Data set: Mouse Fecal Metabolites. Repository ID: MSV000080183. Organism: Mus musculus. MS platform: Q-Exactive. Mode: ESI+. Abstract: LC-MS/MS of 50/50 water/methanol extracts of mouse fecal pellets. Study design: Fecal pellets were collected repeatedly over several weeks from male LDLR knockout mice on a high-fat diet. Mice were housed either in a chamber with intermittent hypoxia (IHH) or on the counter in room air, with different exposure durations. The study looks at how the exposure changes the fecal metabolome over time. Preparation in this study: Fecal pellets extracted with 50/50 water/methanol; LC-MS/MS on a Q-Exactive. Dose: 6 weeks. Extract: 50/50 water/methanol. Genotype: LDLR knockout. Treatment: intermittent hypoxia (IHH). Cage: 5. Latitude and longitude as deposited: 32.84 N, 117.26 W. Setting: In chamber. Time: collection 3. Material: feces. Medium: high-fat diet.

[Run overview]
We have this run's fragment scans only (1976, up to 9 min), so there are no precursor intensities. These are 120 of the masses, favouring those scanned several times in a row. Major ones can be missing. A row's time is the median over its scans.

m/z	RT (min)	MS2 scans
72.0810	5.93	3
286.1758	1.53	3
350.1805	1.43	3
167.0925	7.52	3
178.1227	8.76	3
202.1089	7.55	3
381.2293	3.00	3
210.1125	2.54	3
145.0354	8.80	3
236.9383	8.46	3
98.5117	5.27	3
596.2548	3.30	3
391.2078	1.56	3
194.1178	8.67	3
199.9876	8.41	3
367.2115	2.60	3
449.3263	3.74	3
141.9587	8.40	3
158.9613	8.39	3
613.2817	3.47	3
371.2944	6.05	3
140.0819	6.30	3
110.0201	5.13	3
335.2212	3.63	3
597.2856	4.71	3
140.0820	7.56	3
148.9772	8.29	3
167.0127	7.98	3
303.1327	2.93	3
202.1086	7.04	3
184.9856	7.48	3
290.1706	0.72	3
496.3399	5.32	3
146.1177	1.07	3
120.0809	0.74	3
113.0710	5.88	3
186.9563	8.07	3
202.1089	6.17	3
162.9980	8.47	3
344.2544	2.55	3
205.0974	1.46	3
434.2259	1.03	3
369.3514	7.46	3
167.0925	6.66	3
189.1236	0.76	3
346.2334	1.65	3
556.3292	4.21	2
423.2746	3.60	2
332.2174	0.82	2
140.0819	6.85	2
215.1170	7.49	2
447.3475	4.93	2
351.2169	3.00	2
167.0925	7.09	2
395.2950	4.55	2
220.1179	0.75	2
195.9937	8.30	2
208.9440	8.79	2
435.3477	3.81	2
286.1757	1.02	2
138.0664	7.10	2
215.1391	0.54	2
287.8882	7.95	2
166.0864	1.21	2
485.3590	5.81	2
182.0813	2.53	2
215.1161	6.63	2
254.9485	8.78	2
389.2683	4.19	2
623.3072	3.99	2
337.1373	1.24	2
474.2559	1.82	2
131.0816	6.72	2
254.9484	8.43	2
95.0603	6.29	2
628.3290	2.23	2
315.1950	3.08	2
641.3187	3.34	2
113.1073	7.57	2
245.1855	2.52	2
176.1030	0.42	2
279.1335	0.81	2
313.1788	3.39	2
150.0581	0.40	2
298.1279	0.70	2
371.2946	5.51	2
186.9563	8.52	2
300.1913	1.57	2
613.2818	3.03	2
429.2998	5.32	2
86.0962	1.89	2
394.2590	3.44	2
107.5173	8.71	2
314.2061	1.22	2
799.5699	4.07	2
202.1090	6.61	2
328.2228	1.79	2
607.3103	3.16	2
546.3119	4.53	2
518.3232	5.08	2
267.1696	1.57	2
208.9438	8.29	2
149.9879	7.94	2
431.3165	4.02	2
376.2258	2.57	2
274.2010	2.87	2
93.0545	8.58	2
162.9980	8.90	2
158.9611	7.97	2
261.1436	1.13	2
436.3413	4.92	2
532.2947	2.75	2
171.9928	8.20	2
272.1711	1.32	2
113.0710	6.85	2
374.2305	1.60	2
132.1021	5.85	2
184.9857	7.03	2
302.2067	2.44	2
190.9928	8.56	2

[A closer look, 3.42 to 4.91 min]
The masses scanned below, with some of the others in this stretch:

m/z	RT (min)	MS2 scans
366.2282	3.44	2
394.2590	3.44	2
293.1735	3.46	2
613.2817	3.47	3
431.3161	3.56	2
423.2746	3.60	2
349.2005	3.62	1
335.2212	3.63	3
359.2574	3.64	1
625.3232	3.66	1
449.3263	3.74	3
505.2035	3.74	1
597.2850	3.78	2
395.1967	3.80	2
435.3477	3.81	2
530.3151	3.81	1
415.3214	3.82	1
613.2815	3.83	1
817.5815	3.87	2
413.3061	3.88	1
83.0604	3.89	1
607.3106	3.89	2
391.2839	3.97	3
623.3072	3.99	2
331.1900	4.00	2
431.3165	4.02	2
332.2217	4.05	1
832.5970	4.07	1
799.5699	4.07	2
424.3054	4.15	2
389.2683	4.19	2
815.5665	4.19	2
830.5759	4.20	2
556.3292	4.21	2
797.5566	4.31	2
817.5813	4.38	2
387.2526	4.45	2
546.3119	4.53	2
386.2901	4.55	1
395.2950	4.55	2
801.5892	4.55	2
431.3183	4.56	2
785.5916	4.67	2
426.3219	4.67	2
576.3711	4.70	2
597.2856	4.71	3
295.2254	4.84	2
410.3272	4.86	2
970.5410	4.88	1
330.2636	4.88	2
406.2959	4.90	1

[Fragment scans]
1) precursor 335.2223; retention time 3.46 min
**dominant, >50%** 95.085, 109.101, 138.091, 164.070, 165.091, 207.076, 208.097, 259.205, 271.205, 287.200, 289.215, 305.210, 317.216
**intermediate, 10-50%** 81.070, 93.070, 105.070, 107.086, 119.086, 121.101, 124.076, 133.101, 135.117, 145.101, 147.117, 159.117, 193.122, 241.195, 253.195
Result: Ion C20H31O4+, likely [M+H]+ of C20H30O4; structure open. Estimated probability 0.73.

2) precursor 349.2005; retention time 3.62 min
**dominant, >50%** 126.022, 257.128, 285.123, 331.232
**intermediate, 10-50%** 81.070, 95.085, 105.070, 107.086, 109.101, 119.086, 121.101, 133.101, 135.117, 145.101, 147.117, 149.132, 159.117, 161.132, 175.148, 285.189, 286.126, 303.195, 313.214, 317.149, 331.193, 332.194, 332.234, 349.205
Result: Mass differences fit CH2O2 to 303.195. Ion formula C20H29O5+; adduct and structure open. This scan alone may not settle the call.

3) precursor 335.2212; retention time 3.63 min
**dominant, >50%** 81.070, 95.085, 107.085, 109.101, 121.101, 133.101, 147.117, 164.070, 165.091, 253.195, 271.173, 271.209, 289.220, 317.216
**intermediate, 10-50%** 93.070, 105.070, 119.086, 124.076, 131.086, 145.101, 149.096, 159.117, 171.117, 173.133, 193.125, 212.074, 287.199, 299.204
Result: Fragment formulas: 109.101 C8H13+, 95.085 C7H11+. Ion formula C20H31O4+; adduct and structure open. Estimated probability 1.00.

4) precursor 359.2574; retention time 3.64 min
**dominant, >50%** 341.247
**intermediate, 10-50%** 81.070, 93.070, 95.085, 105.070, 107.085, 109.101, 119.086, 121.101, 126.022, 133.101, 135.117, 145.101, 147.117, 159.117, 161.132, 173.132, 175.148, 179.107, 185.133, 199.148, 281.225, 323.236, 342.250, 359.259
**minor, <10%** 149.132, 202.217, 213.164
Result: Ion formula C23H35O3+; adduct and structure open. Estimated probability 0.99. Class: Steroids and steroid derivatives.
Chance of each structure: CC12CCC(O)CC1=CCC1C2CCC2(C)C(C3COC(=O)C3)CCC12 as [M+H]+ (10%) | CC12CCC(O)CC1=CCC1C2CCC2(C)C(C3CCC(=O)O3)CCC12 as [M+H]+ (6%) | CC(CC(=O)O)C1CCC2C3CC(O)C4CC(=O)CCC4(C)C3CCC12C as [M+H-H2O]+ (4%) | other (80%)

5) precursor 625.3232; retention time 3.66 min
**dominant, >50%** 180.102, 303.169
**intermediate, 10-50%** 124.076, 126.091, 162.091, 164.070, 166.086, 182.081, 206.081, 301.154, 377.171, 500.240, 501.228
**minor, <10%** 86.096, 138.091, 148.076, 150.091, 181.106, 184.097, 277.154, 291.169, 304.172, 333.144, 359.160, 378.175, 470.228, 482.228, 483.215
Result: Ion C33H45N4O8+, likely [M+H]+ of C33H44N4O8; structure open. Estimated probability 0.93. Class: Tetrapyrroles and derivatives.

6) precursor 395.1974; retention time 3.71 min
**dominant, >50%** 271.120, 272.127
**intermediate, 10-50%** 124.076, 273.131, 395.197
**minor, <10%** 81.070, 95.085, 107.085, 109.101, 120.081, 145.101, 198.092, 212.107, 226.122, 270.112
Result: Assigned product ions: 272.127 C16H18NO3+, 226.122 C15H16NO+, 212.107 C14H14NO+, 124.076 C7H10NO+, 120.081 C8H10N+, 81.070 C6H9+. Tentative composition C23H27N2O4+. Estimated probability 0.81.

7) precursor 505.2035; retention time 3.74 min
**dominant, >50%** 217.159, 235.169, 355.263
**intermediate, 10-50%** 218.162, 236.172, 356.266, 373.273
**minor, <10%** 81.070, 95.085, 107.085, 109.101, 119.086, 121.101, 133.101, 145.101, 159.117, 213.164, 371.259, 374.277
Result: Small ions: 159.117 C12H15+, 107.085 C8H11+, 81.070 C6H9+.

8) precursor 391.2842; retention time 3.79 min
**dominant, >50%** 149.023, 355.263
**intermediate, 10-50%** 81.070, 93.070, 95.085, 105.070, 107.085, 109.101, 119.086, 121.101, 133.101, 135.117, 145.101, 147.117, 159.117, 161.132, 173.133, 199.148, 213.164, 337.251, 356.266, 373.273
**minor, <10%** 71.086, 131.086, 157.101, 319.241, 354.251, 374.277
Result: Mass differences fit H2O to 373.273, 2 H2O to 355.263, 3 H2O to 337.251. Assigned product ions: 355.263 C24H35O2+, 149.023 C8H5O3+. Ion C24H39O4+, likely [M+H-H2O]+ of C24H40O5; structure open. Estimated probability 0.80. Class: Steroids and steroid derivatives.
Chance of each structure: 3alpha,12beta-Dihydroxy-5beta-chol-9(11)-en-24-oic Acid, CC(CCC(=O)O)C1CCC2C3CCC4CC(O)CCC4(C)C3=CC(O)C12C as [M+H]+ (14%) | 3beta-Hydroxy-11-oxo-5beta-cholan-24-oic Acid, CC(CCC(=O)O)C1CCC2C3CCC4CC(O)CCC4(C)C3C(=O)CC12C as [M+H]+ (4%) | CC(CCC(=O)O)C1CCC2C3C(O)CC4CC(O)CCC4(C)C3C(O)CC12C as [M+H-H2O]+ (4%) | cholic acid, CC(CCC(=O)O)C1CCC2C3C(O)CC4CC(O)CCC4(C)C3CC(O)C12C as [M+H-H2O]+ (3%) | other (75%)

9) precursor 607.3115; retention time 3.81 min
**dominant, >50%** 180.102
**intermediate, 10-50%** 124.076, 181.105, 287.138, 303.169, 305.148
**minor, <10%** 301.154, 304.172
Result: Assigned ions: 303.169 C17H23N2O3+, 180.102 C10H14NO2+. Ion C33H43N4O7+, likely [M+H]+ of C33H42N4O7; structure open. Estimated probability 0.71. Class: Tetrapyrroles and derivatives.

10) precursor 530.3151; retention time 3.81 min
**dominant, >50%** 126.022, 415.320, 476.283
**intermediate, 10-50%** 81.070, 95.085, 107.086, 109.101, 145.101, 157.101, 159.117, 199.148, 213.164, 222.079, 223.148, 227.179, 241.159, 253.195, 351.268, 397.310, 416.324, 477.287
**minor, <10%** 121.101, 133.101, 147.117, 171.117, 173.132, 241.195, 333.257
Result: Mass differences fit 3 H2O to 476.283. Ion C27H48NO7S+, likely [M+H]+ of C27H47NO7S; structure open. Estimated probability 0.71. Class: Steroids and steroid derivatives.
Chance of each structure for C27H47NO7S [M+H]+: CC(CCCC(=O)NCCS(=O)(=O)O)C1CCC2C3C(O)CC4CC(O)CCC4(C)C3CC(O)C12C (in silico) (14%) | other (86%)

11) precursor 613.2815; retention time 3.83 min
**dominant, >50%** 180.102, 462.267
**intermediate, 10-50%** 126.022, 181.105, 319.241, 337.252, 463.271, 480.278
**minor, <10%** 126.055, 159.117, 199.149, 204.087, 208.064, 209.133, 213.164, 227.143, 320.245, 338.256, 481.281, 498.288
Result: Tentatively 3-Sulfocholyltaurine, CC(CCC(=O)NCCS(=O)(=O)O)C1CCC2C3C(O)CC4CC(OS(=O)(=O)O)CCC4(C)C3CC(O)C12C or a related isomer (C26H45NO10S2, [M+NH4]+). Estimated probability 0.51.
Chance of each structure for C26H45NO10S2 [M+NH4]+: 3-Sulfocholyltaurine, CC(CCC(=O)NCCS(=O)(=O)O)C1CCC2C3C(O)CC4CC(OS(=O)(=O)O)CCC4(C)C3CC(O)C12C (13%) | CC(CCC(=O)NCCS(=O)(=O)O)C1CCC2C3C(OS(=O)(=O)O)CC4CC(O)CCC4(C)C3CC(O)C12C (6%) | CC(CCC(=O)NCCS(=O)(=O)O)C1CCC2C3C(OS(=O)(=O)O)C(O)C4CC(O)CCC4(C)C3CCC12C (4%) | other (77%)

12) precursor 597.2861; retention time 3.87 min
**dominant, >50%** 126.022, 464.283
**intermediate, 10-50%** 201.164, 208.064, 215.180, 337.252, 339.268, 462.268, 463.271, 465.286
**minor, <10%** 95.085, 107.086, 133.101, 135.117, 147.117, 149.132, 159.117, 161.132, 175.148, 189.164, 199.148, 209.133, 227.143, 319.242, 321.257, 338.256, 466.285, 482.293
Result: Peaks explained: 464.283 C22H42NO9+, 208.064 C7H14NO4S+, 126.022 C2H8NO3S+. Likely Taurochenodeoxycholic acid 3-sulfate, CC(CCC(=O)NCCS(=O)(=O)O)C1CCC2C3C(O)CC4CC(OS(=O)(=O)O)CCC4(C)C3CCC12C or a close isomer (C26H45NO9S2, [M+NH4]+). Estimated probability 0.89.
Chance of each structure for C26H45NO9S2 [M+NH4]+: Taurochenodeoxycholic acid 3-sulfate, CC(CCC(=O)NCCS(=O)(=O)O)C1CCC2C3C(O)CC4CC(OS(=O)(=O)O)CCC4(C)C3CCC12C (38%) | Taurochenodeoxycholic acid 7-sulfate, CC(CCC(=O)NCCS(=O)(=O)O)C1CCC2C3C(OS(=O)(=O)O)CC4CC(O)CCC4(C)C3CCC12C (12%) | taurodeoxycholic acid 3-sulfate, CC(CCC(=O)NCCS(=O)(=O)O)C1CCC2C3CCC4CC(OS(=O)(=O)O)CCC4(C)C3CC(O)C12C (9%) | other (41%)

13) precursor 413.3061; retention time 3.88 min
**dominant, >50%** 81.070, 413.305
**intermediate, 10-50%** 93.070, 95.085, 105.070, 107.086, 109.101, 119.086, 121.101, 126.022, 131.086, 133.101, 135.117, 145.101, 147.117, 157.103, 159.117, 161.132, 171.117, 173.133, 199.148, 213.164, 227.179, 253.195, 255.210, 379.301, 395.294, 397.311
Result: Mass differences fit H2O to 395.294. Small ions: 159.117 C12H15+, 145.101 C11H13+, 107.086 C8H11+, 95.085 C7H11+, 81.070 C6H9+.

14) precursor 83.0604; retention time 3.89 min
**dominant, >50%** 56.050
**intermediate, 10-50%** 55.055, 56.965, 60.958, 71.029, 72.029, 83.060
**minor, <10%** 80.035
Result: Mass differences fit HCN to 56.050. Ion formula C4H7N2+; adduct and structure open. This scan alone may not settle the call.

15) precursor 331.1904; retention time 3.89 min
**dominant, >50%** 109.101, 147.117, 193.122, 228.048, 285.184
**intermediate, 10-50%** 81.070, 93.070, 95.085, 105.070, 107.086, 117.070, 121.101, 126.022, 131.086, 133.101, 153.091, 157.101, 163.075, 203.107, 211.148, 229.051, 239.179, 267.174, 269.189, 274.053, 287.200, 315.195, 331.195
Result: Mass differences fit CO2 to 287.200, CH2O2 to 285.184, CH2O2 + H2O to 267.174. Peaks explained: 285.184 C19H25O2+, 147.117 C11H15+. Ion formula C20H27O4+; adduct and structure open. Estimated probability 1.00.

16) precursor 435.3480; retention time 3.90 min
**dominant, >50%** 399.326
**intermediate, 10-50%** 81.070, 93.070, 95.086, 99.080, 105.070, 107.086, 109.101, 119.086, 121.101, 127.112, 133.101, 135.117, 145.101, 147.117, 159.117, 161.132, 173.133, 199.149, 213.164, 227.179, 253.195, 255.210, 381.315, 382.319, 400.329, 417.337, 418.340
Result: Mass differences fit H2O to 417.337, 2 H2O to 399.326, 3 H2O to 381.315. Likely Latimerol, CC(CCCC(CO)CO)C1CCC2C3C(O)CC4CC(O)CCC4(C)C3CC(O)C12C or a close isomer (C27H48O5, [M+H-H2O]+). Estimated probability 0.83. Class: Steroids and steroid derivatives.

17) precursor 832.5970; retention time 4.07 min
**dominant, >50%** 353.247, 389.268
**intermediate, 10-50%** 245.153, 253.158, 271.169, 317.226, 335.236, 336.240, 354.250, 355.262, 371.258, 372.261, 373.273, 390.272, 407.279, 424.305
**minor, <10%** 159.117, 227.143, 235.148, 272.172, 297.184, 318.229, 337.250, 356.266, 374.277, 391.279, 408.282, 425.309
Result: Assigned ions: 389.268 C24H37O4+, 373.273 C24H37O3+, 371.258 C24H35O3+, 355.262 C24H35O2+, 353.247 C24H33O2+, 335.236 C24H31O+. Tentative composition C48H82NO10+. Estimated probability 0.52.

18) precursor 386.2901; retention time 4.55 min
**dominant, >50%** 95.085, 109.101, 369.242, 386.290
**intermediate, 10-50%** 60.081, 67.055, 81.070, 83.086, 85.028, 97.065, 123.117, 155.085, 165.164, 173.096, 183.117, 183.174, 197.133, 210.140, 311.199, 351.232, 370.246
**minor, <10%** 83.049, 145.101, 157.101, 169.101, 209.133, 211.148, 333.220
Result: Tentative composition C21H40NO5+. This scan alone may not settle the call. Estimated probability 0.72.

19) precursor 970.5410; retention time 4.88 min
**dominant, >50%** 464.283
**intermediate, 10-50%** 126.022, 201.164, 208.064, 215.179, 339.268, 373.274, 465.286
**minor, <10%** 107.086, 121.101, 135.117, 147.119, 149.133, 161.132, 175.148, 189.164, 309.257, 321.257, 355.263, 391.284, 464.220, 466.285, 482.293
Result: Small ions: 161.132 C12H17+, 149.133 C11H17+, 135.117 C10H15+.

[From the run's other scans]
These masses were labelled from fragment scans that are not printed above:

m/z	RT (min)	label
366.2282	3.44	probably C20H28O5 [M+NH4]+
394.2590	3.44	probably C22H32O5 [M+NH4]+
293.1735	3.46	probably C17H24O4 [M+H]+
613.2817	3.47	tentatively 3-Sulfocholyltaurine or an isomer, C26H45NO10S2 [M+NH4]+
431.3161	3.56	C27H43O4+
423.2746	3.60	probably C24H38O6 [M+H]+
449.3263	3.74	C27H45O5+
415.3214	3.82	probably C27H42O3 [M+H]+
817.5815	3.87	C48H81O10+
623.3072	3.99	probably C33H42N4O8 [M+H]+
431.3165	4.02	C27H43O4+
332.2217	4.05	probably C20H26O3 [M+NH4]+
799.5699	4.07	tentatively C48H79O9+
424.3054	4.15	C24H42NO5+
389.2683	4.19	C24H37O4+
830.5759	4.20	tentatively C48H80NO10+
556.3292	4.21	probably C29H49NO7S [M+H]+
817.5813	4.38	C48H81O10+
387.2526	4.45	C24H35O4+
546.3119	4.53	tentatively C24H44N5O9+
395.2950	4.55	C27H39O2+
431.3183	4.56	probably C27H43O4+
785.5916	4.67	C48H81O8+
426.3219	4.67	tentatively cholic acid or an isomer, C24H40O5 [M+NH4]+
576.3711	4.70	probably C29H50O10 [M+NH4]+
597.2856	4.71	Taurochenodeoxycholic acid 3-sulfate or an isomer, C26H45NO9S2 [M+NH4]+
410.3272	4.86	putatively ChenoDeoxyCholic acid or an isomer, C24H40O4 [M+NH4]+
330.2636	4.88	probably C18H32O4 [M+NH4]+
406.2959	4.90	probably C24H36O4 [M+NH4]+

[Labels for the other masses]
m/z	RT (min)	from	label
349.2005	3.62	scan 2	probably C20H29O5+
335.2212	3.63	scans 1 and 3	probably C20H30O4 [M+H]+
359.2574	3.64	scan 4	C23H35O3+
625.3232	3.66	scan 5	probably C33H44N4O8 [M+H]+
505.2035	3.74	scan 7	unknown
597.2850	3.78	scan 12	likely Taurochenodeoxycholic acid 3-sulfate or an isomer, C26H45NO9S2 [M+NH4]+
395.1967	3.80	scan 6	tentatively C23H27N2O4+
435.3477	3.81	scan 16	likely Latimerol or an isomer, C27H48O5 [M+H-H2O]+
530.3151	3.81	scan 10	probably C27H47NO7S [M+H]+
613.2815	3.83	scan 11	tentatively 3-Sulfocholyltaurine or an isomer, C26H45NO10S2 [M+NH4]+
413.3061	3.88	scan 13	unknown
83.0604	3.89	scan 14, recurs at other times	probably C4H7N2+ (perhaps background, or a peak's tail)
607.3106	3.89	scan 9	probably C33H42N4O7 [M+H]+
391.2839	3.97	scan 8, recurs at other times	probably C24H40O5 [M+H-H2O]+ (perhaps background, or a peak's tail)
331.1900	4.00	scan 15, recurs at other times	C20H27O4+ (perhaps background, or a peak's tail)
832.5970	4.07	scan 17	tentatively C48H82NO10+
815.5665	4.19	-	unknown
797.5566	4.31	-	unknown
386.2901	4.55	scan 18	tentatively C21H40NO5+
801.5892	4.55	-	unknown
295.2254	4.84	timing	probably [M+H-H2O]+ of the molecule that gives 330.2636 (C18H32O4)
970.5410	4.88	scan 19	unknown

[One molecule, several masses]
- At 4.88 min, 2 masses probably come from one molecule, C18H32O4: 330.2636 [M+NH4]+ and 295.2254 [M+H-H2O]+.